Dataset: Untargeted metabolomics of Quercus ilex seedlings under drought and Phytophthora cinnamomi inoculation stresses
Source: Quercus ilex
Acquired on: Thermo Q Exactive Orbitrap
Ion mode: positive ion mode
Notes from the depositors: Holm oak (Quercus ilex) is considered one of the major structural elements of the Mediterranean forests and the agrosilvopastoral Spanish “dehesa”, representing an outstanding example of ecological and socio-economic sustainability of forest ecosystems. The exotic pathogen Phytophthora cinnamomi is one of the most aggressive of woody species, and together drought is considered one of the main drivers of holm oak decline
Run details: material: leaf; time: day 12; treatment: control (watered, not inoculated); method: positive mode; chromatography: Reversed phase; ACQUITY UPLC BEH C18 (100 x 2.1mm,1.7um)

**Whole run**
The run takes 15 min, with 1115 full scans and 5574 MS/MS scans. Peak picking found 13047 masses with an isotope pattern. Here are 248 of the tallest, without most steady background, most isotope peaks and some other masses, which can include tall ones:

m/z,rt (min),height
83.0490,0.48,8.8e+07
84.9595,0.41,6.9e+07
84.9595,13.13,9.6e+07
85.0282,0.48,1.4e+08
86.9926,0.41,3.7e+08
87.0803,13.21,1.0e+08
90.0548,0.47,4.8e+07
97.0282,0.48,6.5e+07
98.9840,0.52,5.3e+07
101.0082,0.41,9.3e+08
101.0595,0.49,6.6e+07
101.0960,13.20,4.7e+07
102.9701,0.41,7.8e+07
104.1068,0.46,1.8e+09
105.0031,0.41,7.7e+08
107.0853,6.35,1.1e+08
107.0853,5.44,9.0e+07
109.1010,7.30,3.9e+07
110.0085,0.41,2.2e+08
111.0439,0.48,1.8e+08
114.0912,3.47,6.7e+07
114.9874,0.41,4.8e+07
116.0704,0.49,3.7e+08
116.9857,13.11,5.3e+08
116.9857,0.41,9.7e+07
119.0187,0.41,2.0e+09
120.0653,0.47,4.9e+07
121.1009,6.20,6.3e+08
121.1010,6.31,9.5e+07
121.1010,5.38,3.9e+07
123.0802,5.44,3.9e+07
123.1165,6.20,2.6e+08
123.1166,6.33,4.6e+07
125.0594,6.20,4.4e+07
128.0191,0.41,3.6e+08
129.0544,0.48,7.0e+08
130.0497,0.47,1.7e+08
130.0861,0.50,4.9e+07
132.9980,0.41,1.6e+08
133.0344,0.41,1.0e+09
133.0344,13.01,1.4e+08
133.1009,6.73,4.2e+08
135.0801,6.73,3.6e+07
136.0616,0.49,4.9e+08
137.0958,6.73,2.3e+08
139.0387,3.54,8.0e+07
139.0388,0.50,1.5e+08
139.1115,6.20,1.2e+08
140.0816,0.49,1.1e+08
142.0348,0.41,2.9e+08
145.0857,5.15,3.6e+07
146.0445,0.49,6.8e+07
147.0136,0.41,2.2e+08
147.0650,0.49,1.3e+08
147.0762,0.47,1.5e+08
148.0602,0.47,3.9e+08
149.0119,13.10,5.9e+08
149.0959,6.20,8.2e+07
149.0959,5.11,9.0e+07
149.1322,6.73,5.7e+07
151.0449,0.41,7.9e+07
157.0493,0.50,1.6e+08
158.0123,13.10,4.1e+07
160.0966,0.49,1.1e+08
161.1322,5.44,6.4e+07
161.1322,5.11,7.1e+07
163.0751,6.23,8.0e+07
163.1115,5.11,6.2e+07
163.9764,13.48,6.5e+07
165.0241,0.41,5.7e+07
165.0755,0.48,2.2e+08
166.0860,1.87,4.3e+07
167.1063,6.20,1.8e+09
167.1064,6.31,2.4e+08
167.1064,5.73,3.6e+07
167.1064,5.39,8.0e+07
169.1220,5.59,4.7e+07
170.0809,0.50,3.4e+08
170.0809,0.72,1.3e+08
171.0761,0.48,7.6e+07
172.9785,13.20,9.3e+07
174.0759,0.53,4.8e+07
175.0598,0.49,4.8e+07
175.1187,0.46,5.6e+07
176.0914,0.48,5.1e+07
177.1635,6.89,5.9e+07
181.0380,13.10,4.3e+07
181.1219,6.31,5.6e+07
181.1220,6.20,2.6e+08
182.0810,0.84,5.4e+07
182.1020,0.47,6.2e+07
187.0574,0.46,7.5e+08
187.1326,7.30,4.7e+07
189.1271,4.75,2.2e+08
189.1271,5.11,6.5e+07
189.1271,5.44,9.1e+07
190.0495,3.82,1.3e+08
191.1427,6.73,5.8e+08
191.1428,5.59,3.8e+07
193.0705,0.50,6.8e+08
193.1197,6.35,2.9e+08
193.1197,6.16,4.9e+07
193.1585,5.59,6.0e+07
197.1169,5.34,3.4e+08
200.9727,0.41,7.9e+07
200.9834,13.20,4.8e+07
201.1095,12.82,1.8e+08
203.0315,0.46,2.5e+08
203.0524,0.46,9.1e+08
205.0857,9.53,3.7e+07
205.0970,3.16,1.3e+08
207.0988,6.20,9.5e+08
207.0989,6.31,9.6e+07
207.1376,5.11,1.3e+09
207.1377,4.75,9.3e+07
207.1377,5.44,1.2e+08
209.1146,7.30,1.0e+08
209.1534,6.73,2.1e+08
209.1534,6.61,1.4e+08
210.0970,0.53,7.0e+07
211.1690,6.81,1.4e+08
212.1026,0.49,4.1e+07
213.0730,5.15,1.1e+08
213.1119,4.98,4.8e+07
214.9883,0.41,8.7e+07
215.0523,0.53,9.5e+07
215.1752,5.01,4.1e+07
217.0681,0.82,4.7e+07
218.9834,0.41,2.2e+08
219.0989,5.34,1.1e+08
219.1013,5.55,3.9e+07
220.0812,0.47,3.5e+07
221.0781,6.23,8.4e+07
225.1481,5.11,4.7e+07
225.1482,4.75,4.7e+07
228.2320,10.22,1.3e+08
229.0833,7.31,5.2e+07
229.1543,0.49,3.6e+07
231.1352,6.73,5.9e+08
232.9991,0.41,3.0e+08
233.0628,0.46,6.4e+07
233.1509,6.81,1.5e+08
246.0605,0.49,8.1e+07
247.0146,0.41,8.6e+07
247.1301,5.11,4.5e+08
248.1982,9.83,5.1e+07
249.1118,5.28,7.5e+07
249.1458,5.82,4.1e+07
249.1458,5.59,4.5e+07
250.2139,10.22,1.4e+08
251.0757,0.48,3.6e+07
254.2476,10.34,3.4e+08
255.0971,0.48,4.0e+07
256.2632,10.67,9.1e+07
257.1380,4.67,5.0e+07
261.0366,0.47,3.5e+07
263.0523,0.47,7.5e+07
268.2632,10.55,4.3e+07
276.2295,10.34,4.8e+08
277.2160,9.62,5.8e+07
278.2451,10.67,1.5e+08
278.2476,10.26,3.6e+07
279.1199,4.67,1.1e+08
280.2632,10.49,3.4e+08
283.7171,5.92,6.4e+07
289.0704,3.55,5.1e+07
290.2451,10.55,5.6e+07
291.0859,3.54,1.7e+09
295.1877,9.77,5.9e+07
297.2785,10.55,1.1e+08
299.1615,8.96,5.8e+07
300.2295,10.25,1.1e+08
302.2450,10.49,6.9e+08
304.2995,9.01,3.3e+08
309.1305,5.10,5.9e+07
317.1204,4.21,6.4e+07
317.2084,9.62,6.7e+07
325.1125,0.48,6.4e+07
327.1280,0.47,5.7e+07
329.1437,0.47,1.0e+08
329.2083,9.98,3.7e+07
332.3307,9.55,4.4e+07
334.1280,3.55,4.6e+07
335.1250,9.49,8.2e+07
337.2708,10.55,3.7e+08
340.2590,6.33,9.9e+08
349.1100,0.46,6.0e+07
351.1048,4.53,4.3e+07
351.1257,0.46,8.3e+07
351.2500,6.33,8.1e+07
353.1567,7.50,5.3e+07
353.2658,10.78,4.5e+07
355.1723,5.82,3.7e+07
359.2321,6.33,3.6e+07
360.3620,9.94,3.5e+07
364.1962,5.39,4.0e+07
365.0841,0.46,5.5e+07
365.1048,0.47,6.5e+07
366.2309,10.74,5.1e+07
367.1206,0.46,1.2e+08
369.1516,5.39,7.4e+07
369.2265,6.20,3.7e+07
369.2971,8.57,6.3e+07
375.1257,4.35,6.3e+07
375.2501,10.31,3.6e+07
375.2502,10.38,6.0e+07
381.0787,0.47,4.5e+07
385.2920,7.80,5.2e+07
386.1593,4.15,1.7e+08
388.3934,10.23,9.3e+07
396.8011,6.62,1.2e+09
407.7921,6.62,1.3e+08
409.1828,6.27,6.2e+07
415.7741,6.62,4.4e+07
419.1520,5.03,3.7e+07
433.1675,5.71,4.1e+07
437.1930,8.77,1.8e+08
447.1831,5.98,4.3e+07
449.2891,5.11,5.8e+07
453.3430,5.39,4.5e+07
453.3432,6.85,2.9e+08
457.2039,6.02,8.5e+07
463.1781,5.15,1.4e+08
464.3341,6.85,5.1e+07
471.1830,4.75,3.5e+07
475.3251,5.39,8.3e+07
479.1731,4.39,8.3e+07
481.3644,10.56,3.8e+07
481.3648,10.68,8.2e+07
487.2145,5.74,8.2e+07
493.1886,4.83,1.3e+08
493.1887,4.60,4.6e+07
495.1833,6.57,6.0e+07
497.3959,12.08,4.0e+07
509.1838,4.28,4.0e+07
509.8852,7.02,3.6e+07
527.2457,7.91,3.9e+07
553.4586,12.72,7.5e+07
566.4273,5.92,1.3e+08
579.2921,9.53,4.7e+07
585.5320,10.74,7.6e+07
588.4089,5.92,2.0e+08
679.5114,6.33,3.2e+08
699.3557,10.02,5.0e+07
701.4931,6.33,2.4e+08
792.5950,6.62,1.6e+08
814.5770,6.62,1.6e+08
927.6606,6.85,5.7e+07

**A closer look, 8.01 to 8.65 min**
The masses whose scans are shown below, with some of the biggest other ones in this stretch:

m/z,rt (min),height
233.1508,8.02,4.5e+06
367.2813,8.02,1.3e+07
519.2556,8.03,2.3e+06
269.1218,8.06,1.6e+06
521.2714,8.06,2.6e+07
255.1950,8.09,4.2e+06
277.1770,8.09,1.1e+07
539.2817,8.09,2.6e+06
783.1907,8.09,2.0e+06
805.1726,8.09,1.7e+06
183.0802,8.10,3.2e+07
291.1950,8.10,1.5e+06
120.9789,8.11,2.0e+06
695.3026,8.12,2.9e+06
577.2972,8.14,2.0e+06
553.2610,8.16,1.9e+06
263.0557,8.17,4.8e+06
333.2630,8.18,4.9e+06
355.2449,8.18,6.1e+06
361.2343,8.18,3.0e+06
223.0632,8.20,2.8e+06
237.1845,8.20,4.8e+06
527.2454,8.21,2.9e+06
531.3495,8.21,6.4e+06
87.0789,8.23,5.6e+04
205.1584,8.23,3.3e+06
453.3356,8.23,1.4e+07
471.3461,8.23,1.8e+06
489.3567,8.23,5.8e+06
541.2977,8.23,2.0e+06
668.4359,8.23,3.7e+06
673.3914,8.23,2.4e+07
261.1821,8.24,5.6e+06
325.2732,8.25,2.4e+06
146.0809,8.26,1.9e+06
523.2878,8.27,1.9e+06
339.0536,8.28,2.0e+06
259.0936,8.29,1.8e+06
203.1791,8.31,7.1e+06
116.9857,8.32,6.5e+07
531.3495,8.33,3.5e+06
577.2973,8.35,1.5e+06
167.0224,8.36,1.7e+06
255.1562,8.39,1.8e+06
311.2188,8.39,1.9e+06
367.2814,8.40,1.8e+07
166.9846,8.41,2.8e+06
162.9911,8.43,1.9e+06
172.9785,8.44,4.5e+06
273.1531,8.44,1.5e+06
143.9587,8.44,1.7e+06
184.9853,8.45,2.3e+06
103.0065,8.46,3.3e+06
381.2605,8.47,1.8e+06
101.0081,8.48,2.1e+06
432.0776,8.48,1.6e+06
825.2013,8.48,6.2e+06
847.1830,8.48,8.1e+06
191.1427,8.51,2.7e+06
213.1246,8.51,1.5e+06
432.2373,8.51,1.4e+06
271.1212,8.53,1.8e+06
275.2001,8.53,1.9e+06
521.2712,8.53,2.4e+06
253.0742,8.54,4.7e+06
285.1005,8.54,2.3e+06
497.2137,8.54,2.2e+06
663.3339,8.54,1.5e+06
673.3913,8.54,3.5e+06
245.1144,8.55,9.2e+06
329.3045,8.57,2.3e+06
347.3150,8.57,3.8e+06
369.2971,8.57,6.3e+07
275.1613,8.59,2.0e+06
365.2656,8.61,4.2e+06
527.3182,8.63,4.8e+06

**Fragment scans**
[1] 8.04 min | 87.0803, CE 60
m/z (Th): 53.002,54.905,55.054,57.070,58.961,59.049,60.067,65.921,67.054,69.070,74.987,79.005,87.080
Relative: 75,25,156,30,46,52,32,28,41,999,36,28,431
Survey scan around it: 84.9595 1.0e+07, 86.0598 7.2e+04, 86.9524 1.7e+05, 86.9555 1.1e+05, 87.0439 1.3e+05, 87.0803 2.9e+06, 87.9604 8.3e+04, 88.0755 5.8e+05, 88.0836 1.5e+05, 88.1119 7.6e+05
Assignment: Mass differences fit H2O to 69.070, CH4O to 55.054. C5H11O+; most likely C5H10O as [M+H]+. No structure assigned. A better scan would help confirm this. (p = 0.92).
Structure candidates for C5H10O [M+H]+, most likely first:
Cyclopentanol, OC1CCCC1, p=0.23
2-Methyltetrahydrofuran, CC1CCCO1, p=0.05
Isoprenol, C=C(C)CCO, p=0.04
Tetrahydropyran, C1CCOCC1, p=0.03
not listed, p=0.65

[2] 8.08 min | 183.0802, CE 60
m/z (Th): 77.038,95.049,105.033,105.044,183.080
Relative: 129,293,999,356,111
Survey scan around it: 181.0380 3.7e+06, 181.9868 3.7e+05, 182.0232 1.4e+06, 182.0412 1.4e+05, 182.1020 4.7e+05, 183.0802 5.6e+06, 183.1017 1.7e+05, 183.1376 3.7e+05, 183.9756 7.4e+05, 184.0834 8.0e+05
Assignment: Mass differences fit C6H6 to 105.033. Likely Benzophenone, O=C(c1ccccc1)c1ccccc1 (C13H10O, [M+H]+). (p = 0.72).
Structure candidates for C13H10O [M+H]+, most likely first:
Benzophenone, O=C(c1ccccc1)c1ccccc1, p=0.72
C=C1C=CC=C1C(=O)c1ccccc1 (in silico), p=0.03
not listed, p=0.25

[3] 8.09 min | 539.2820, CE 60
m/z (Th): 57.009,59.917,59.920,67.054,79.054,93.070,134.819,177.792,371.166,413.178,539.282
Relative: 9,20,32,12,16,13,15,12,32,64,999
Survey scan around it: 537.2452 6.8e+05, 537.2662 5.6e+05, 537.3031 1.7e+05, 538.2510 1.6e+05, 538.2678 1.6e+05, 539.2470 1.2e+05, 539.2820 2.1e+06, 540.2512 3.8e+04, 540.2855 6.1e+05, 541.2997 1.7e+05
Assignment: Tentative composition C26H44NaO10+. A better scan would help confirm this.

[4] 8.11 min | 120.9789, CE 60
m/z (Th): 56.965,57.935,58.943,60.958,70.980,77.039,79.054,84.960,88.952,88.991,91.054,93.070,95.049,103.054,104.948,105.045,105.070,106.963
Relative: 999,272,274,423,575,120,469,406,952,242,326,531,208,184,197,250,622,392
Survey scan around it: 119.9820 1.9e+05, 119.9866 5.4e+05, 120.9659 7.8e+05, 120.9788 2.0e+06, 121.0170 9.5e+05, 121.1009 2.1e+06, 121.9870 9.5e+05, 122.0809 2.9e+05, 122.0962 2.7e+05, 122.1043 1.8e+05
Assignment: Likely inorganic or metal-containing ion. A better scan would help confirm this. (p = 0.78) The spectrum may be mixed.

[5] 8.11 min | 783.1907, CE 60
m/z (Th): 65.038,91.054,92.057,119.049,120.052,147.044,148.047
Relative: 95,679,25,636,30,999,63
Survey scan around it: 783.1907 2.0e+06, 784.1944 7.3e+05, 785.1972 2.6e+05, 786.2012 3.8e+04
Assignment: By mass alone: 91.054 C7H7+, 65.038 C5H5+. Often a marker: 91.054 (benzyl or tropylium); isomers are possible.

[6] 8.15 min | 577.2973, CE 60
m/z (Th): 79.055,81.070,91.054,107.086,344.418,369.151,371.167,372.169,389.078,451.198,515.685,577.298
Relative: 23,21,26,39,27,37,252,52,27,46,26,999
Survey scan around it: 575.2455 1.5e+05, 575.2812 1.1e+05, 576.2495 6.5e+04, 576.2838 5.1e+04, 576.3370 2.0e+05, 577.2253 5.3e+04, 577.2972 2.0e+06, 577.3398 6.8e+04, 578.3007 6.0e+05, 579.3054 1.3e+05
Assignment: By mass alone: 107.086 C8H11+, 91.054 C7H7+, 79.055 C6H7+.

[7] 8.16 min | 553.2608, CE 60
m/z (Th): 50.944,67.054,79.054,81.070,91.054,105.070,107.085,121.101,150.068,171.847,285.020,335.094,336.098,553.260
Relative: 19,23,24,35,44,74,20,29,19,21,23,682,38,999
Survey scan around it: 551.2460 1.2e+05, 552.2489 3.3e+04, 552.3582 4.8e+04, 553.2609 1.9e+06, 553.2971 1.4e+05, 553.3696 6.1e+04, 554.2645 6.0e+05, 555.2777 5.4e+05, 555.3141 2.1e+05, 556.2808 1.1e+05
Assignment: Tentative composition C26H42NaO11+. (p = 0.63)

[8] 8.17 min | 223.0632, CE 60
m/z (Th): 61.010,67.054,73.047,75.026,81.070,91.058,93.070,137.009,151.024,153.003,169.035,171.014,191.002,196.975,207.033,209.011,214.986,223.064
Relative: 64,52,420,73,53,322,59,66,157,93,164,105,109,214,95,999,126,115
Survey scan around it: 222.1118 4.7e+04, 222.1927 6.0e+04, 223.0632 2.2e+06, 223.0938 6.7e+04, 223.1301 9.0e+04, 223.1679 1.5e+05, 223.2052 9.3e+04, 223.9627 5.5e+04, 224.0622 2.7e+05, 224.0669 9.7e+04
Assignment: By mass alone: 93.070 C7H9+, 81.070 C6H9+, 67.054 C5H7+.

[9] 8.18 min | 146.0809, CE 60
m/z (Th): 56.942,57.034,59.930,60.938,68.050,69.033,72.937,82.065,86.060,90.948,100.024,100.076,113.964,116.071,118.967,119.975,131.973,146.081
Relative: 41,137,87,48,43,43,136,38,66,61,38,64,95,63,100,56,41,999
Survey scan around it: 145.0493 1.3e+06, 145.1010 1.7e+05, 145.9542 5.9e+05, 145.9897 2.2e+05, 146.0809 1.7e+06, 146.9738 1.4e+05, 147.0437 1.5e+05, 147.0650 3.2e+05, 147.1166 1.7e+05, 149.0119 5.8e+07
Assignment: Mass differences fit CH2O to 116.071, CH2O2 to 100.076, C2H4O2 to 86.060, CH2O2 + H2O to 82.065. Tentative composition C6H12NO3+.

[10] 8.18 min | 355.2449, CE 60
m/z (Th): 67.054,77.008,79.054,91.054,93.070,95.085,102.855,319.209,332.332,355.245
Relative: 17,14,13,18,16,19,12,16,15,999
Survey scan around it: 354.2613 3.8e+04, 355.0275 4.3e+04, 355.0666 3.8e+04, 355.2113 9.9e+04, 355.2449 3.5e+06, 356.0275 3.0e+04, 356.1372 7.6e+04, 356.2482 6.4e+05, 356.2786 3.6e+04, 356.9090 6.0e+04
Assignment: C18H36NaO5+; most likely C18H36O5 as [M+Na]+. No structure assigned. (p = 0.92) Class: Fatty Acyls. Another ion of the same compound would help confirm this.

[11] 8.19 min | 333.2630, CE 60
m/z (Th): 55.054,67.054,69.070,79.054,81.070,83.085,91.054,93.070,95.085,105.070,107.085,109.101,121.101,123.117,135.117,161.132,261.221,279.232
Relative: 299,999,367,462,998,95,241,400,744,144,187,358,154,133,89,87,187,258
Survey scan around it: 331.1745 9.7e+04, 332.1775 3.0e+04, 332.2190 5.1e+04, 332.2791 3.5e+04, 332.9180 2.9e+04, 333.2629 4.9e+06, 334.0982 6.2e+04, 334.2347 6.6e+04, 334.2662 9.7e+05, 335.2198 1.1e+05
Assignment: Comes out with scan 10, and together they fit one molecule, C18H36O5, as [M+Na]+ there and [M+H]+ here. So this ion is probably C18H37O5+.
Structure candidates for C18H36O5 [M+H]+, most likely first:
CCCCCC(O)C(O)CC(O)CCCCCCCCC(=O)O (in silico), p=0.05
9,10,13-trihydroxystearic acid, CCCCCC(O)CCC(O)C(O)CCCCCCCC(=O)O, p=0.04
9,12,13-trihydroxyoctadecanoic acid, CCCCCC(O)C(O)CCC(O)CCCCCCCC(=O)O (in silico), p=0.03
not listed, p=0.88

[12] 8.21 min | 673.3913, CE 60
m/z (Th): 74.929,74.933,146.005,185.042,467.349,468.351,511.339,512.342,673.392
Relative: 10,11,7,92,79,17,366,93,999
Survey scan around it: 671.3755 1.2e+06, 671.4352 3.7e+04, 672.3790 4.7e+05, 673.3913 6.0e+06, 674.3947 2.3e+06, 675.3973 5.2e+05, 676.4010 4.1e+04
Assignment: C36H58NaO10+; most likely C36H58O10 as [M+Na]+. No structure assigned. (p = 0.97).
Structure candidates for C36H58O10 [M+Na]+, most likely first:
Pedunculoside, CC1CCC2(C(=O)OC3OC(CO)C(O)C(O)C3O)CCC3(C)C(=CCC4C5(C)CCC(O)C(C)(CO)C5CCC43C)C2C1(C)O, p=0.07
CC1C(CO)CCC2(C(=O)OC3OC(CO)C(O)C(O)C3O)CCC3(C)C(=CCC4C5(C)CC(O)C(O)C(C)(C)C5CCC43C)C12, p=0.04
Rosamultin, CC1CCC2(C(=O)OC3OC(CO)C(O)C(O)C3O)CCC3(C)C(=CCC4C5(C)CC(O)C(O)C(C)(C)C5CCC43C)C2C1(C)O, p=0.03
not listed, p=0.86

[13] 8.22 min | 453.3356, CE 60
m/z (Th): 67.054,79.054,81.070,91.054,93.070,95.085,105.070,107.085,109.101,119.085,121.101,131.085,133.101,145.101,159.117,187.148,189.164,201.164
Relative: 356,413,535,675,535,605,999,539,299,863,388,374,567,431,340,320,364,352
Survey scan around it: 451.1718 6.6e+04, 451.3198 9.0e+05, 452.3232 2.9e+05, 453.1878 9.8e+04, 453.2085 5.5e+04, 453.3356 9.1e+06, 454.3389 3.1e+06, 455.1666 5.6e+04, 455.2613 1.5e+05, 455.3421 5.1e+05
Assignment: The ion is C30H45O3+. (p = 1.00) Class: Prenol lipids.

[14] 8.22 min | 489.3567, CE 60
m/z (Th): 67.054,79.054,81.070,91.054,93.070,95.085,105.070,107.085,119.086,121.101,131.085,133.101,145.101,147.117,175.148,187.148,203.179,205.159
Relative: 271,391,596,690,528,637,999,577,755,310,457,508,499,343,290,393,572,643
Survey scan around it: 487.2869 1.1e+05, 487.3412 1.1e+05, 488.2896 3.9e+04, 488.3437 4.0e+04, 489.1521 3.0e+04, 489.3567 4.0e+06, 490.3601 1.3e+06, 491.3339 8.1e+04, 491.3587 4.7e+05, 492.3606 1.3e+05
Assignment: The ion is C30H49O5+. (p = 1.00) Class: Prenol lipids.

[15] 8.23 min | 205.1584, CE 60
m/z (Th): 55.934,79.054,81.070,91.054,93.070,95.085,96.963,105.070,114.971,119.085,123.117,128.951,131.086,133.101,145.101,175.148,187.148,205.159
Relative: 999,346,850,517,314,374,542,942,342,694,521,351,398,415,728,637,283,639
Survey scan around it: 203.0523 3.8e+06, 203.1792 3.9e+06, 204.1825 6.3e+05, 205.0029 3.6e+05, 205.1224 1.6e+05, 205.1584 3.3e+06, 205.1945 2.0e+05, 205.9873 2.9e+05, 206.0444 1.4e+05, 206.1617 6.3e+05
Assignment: Appears at about the same time as scan 14, whose fragments include this mass, so it may be a piece formed before the scan. Without that clue: Mass differences fit H2O to 187.148, CH2O to 175.148. The ion is C14H21O+. (p = 0.98)

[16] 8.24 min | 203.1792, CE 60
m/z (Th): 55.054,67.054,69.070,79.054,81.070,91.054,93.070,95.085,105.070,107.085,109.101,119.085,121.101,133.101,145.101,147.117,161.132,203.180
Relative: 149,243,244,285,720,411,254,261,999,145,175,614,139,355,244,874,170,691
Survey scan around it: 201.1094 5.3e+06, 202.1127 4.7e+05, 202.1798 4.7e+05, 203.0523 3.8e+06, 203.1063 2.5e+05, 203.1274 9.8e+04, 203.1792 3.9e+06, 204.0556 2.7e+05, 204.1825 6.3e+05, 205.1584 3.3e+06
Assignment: The ion is C15H23+. (p = 1.00)

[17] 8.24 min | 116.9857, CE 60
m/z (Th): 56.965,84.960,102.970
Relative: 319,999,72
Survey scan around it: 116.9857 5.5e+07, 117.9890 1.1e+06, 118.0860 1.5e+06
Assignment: Likely inorganic or metal-containing ion. (p = 0.80)

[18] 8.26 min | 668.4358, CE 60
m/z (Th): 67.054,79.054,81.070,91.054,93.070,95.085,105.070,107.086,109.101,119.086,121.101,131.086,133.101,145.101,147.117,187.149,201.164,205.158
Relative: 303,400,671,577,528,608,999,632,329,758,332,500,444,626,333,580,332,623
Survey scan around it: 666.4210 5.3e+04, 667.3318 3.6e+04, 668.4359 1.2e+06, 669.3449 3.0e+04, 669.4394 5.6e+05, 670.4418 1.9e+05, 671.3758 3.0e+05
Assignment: Appears at about the same time as scan 12, and together they fit one molecule, C36H58O10, as [M+Na]+ there and [M+NH4]+ here. So this ion is probably C36H62NO10+.
Structure candidates for C36H58O10 [M+NH4]+, most likely first:
Pedunculoside, CC1CCC2(C(=O)OC3OC(CO)C(O)C(O)C3O)CCC3(C)C(=CCC4C5(C)CCC(O)C(C)(CO)C5CCC43C)C2C1(C)O, p=0.12
not listed, p=0.88

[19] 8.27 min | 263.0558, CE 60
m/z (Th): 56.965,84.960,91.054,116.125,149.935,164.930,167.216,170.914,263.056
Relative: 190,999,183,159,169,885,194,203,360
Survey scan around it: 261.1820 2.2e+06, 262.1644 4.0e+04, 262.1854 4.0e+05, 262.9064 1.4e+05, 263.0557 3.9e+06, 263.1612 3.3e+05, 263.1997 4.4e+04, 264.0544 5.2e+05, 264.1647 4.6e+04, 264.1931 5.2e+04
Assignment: Likely inorganic or metal-containing ion. (p = 0.80)

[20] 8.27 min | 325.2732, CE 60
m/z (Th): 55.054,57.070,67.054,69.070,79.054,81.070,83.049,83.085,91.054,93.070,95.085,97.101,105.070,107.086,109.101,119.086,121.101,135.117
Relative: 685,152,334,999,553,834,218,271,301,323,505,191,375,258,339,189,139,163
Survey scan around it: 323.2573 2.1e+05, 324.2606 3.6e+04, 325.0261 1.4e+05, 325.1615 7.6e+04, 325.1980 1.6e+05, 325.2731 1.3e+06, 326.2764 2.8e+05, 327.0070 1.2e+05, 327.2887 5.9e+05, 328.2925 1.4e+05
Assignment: The ion is C20H37O3+. (p = 0.99)

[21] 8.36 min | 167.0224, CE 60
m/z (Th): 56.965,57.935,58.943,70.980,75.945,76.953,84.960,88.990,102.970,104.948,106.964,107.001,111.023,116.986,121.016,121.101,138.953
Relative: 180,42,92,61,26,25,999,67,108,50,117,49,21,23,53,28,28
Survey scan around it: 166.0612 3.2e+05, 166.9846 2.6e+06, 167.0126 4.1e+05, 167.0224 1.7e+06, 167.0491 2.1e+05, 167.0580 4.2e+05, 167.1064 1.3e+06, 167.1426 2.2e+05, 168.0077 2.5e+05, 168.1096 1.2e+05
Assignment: Likely inorganic or metal-containing ion. (p = 0.80) The spectrum may be mixed.

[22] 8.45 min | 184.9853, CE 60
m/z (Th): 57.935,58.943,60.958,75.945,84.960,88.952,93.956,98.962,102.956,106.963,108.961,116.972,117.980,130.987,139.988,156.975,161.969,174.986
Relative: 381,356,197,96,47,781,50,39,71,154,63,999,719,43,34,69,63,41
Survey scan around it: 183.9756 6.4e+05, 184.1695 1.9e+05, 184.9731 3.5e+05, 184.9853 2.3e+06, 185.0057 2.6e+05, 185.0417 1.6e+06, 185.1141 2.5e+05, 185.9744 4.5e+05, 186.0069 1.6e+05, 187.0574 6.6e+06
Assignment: Likely inorganic or metal-containing ion. (p = 0.65) The spectrum may be mixed.

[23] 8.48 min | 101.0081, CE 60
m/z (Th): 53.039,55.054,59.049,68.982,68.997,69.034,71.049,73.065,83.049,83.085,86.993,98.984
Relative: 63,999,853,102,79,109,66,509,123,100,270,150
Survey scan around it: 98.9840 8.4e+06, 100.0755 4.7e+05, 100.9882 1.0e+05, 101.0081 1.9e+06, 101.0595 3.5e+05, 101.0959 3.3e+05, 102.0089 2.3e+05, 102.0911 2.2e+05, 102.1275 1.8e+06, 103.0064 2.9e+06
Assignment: Mass differences fit CH4O to 68.982.

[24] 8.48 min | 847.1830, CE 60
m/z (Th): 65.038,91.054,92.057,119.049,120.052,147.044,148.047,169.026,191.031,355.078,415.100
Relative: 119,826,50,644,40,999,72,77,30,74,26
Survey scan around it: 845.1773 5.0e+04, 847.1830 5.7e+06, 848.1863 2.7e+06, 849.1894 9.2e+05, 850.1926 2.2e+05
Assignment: C43H36NaO17+; most likely C43H36O17 as [M+Na]+. No structure assigned. (p = 0.97). Class: Flavonoids.
Structure candidates for C43H36O17 [M+Na]+, most likely first:
CC(=O)OC1C(COC(=O)C=Cc2ccc(O)cc2)OC(Oc2c(-c3ccc(O)cc3)oc3cc(O)cc(O)c3c2=O)C(OC(=O)C=Cc2ccc(O)cc2)C1OC(C)=O, p=0.44
CC(=O)OC1C(Oc2c(-c3ccc(O)cc3)oc3cc(O)cc(O)c3c2=O)OC(COC(=O)C=Cc2ccc(O)cc2)C(OC(=O)C=Cc2ccc(O)cc2)C1OC(C)=O, p=0.15
CC(=O)OCC1OC(Oc2c(-c3ccc(O)cc3)oc3cc(O)cc(O)c3c2=O)C(OC(=O)C=Cc2ccc(O)cc2)C(OC(C)=O)C1OC(=O)C=Cc1ccc(O)cc1, p=0.13
CC(=O)OC1C(Oc2cc(O)c3c(=O)c(O)c(-c4ccc(O)cc4)oc3c2)OC(COC(=O)C=Cc2ccc(O)cc2)C(OC(=O)C=Cc2ccc(O)cc2)C1OC(C)=O, p=0.03
not listed, p=0.25

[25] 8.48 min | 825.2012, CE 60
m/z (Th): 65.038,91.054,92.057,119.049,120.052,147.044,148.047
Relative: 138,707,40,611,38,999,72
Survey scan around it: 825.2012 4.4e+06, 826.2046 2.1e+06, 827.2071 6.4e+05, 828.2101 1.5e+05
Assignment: Elutes with scan 24, and together they fit one molecule, C43H36O17, as [M+Na]+ there and [M+H]+ here. [M+H]+ of C43H36O17; a weak lead is CC(=O)OC1C(COC(=O)C=Cc2ccc(O)cc2)OC(Oc2c(-c3ccc(O)cc3)oc3cc(O)cc(O)c3c2=O)C(OC(=O)C=Cc2ccc(O)cc2)C1OC(C)=O or something close to it. (p = 0.53).
Structure candidates for C43H36O17 [M+H]+, most likely first:
CC(=O)OC1C(COC(=O)C=Cc2ccc(O)cc2)OC(Oc2c(-c3ccc(O)cc3)oc3cc(O)cc(O)c3c2=O)C(OC(=O)C=Cc2ccc(O)cc2)C1OC(C)=O, p=0.35
CC(=O)OCC1OC(Oc2c(-c3ccc(O)cc3)oc3cc(O)cc(O)c3c2=O)C(OC(=O)C=Cc2ccc(O)cc2)C(OC(C)=O)C1OC(=O)C=Cc1ccc(O)cc1, p=0.24
CC(=O)OC1C(Oc2c(-c3ccc(O)cc3)oc3cc(O)cc(O)c3c2=O)OC(COC(=O)C=Cc2ccc(O)cc2)C(OC(=O)C=Cc2ccc(O)cc2)C1OC(C)=O, p=0.16
not listed, p=0.25

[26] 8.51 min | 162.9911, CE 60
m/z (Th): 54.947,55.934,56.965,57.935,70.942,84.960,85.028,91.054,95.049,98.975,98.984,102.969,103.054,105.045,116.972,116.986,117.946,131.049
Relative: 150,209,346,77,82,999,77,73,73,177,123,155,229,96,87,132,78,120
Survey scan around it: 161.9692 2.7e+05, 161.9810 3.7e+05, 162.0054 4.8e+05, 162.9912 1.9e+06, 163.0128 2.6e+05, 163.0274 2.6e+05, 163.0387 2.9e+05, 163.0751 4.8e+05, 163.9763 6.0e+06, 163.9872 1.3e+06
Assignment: Likely inorganic or metal-containing ion. (p = 0.80) The spectrum may be mixed.

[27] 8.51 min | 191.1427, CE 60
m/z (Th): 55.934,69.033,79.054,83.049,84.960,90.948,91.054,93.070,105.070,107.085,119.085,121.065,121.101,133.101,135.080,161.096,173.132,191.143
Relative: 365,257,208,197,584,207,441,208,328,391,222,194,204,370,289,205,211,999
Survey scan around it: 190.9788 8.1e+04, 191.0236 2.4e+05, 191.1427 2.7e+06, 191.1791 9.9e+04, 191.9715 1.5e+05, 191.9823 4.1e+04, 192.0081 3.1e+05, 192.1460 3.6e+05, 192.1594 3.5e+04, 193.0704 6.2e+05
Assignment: Mass differences fit H2O to 173.132, C4H8 to 135.080. The ion is C13H19O+. (p = 1.00)

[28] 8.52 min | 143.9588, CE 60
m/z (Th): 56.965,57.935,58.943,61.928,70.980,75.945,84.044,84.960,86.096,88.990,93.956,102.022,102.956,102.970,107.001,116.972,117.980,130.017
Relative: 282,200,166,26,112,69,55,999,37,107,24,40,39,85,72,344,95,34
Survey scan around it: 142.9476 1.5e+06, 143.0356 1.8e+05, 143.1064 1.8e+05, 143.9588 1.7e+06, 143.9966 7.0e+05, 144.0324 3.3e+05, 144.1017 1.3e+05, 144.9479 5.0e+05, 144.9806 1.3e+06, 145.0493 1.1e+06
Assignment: Likely inorganic or metal-containing ion. (p = 0.80)

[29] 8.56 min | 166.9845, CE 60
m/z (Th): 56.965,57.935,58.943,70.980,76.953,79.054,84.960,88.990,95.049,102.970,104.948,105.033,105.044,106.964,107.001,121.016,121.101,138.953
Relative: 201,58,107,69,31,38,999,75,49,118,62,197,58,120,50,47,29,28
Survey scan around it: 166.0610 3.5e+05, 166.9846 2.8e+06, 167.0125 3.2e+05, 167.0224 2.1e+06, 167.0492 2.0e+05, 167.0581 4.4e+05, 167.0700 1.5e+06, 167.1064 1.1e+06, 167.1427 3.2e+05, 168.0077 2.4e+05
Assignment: Likely inorganic or metal-containing ion. (p = 0.80) The spectrum may be mixed.

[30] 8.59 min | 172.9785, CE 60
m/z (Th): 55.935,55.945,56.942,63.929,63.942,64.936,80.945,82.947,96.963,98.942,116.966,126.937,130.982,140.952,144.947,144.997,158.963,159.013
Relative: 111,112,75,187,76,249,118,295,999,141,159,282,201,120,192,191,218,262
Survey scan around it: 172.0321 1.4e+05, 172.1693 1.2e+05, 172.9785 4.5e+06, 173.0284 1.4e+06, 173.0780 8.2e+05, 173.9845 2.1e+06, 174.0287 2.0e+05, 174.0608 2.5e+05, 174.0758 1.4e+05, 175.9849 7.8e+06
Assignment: Likely inorganic or metal-containing ion. (p = 0.80)

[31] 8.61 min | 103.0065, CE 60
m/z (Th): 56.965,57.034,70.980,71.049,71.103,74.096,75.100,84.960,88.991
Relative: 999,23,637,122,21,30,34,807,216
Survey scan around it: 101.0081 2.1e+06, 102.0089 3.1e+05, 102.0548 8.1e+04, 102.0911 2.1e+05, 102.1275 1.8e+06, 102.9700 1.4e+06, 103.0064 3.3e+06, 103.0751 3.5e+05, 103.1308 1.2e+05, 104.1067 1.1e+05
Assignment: Likely inorganic or metal-containing ion. (p = 0.80)

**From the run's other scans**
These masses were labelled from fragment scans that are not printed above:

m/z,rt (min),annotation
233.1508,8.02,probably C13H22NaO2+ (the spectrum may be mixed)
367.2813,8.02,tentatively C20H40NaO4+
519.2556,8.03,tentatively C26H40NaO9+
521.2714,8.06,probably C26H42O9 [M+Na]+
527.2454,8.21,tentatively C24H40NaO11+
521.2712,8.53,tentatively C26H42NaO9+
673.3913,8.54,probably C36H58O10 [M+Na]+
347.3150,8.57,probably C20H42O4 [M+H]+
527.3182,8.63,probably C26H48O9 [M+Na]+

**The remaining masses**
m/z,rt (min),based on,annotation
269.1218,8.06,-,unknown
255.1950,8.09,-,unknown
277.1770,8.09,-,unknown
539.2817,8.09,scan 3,tentatively C26H44NaO10+
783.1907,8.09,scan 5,unknown
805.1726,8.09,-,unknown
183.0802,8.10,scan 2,"likely Benzophenone, C13H10O [M+H]+, usually a lab contaminant"
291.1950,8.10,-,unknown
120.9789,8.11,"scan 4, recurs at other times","probably an inorganic or metal-containing ion (perhaps background, or a peak's tail)"
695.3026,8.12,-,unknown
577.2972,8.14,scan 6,unknown
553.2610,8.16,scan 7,tentatively C26H42NaO11+
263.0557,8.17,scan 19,probably an inorganic or metal-containing ion
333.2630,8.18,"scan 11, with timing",probably [M+H]+ of the molecule that gives 355.2449 (C18H36O5)
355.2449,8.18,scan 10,probably C18H36O5 [M+Na]+
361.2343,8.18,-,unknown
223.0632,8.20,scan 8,unknown
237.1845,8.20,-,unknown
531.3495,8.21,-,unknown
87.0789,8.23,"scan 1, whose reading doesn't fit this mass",unknown
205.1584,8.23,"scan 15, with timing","C14H21O+, probably an in-source fragment of the molecule that gives 489.3567 (C30H49O5+)"
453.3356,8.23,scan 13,C30H45O3+
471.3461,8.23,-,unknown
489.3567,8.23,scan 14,C30H49O5+
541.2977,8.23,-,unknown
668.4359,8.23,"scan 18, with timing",probably [M+NH4]+ of the molecule that gives 673.3914 (C36H58O10)
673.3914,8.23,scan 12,probably C36H58O10 [M+Na]+
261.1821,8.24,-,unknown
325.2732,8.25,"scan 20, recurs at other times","C20H37O3+ (perhaps background, or a peak's tail)"
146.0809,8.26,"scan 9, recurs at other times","tentatively C6H12NO3+ (perhaps background, or a peak's tail)"
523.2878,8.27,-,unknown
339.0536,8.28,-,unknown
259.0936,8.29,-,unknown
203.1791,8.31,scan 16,C15H23+
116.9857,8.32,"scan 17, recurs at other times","probably an inorganic or metal-containing ion (perhaps background, or a peak's tail)"
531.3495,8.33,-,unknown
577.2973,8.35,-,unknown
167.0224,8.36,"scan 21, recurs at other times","probably an inorganic or metal-containing ion (perhaps background, or a peak's tail)"
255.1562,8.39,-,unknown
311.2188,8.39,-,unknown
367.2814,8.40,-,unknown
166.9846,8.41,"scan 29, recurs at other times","probably an inorganic or metal-containing ion (perhaps background, or a peak's tail)"
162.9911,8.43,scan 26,probably an inorganic or metal-containing ion
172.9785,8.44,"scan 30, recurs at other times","probably an inorganic or metal-containing ion (perhaps background, or a peak's tail)"
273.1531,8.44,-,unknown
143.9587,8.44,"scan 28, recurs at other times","probably an inorganic or metal-containing ion (perhaps background, or a peak's tail)"
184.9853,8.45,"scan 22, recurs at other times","probably an inorganic or metal-containing ion (perhaps background, or a peak's tail)"
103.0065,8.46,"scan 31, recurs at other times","probably an inorganic or metal-containing ion (perhaps background, or a peak's tail)"
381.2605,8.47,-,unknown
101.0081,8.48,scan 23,unknown
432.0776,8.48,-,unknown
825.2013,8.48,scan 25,"tentatively CC(=O)OC1C(COC(=O)C=Cc2ccc(O)cc2)OC(Oc2c(-c3ccc(O)cc3)oc3cc(O)cc(O)c3c2=O)C(OC(=O)C=Cc2ccc(O)cc2)C1OC(C)=O or an isomer, C43H36O17 [M+H]+"
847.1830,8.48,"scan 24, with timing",probably [M+Na]+ of the molecule that gives 825.2013 (C43H36O17)
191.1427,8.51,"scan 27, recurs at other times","C13H19O+ (perhaps background, or a peak's tail)"
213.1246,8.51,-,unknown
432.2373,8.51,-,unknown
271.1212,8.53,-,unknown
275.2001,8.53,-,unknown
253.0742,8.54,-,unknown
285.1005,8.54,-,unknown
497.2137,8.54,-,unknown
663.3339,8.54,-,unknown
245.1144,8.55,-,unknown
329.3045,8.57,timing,probably [M+H-H2O]+ of the molecule that gives 347.3150 (C20H42O4)
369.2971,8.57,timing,probably [M+Na]+ of the molecule that gives 347.3150 (C20H42O4)
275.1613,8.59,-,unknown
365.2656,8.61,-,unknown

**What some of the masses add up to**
- At 8.18 min, 2 masses probably come from one molecule, C18H36O5: 355.2449 [M+Na]+ and 333.2630 [M+H]+.
- At 8.23 min, 2 masses probably come from one molecule, C36H58O10: 673.3914 [M+Na]+ and 668.4359 [M+NH4]+.
- At 8.48 min, 2 masses probably come from one molecule, tentatively CC(=O)OC1C(COC(=O)C=Cc2ccc(O)cc2)OC(Oc2c(-c3ccc(O)cc3)oc3cc(O)cc(O)c3c2=O)C(OC(=O)C=Cc2ccc(O)cc2)C1OC(C)=O or an isomer (C43H36O17): 825.2013 [M+H]+ and 847.1830 [M+Na]+.
- At 8.57 min, 3 masses probably come from one molecule, C20H42O4: 347.3150 [M+H]+, 369.2971 [M+Na]+ and 329.3045 [M+H-H2O]+.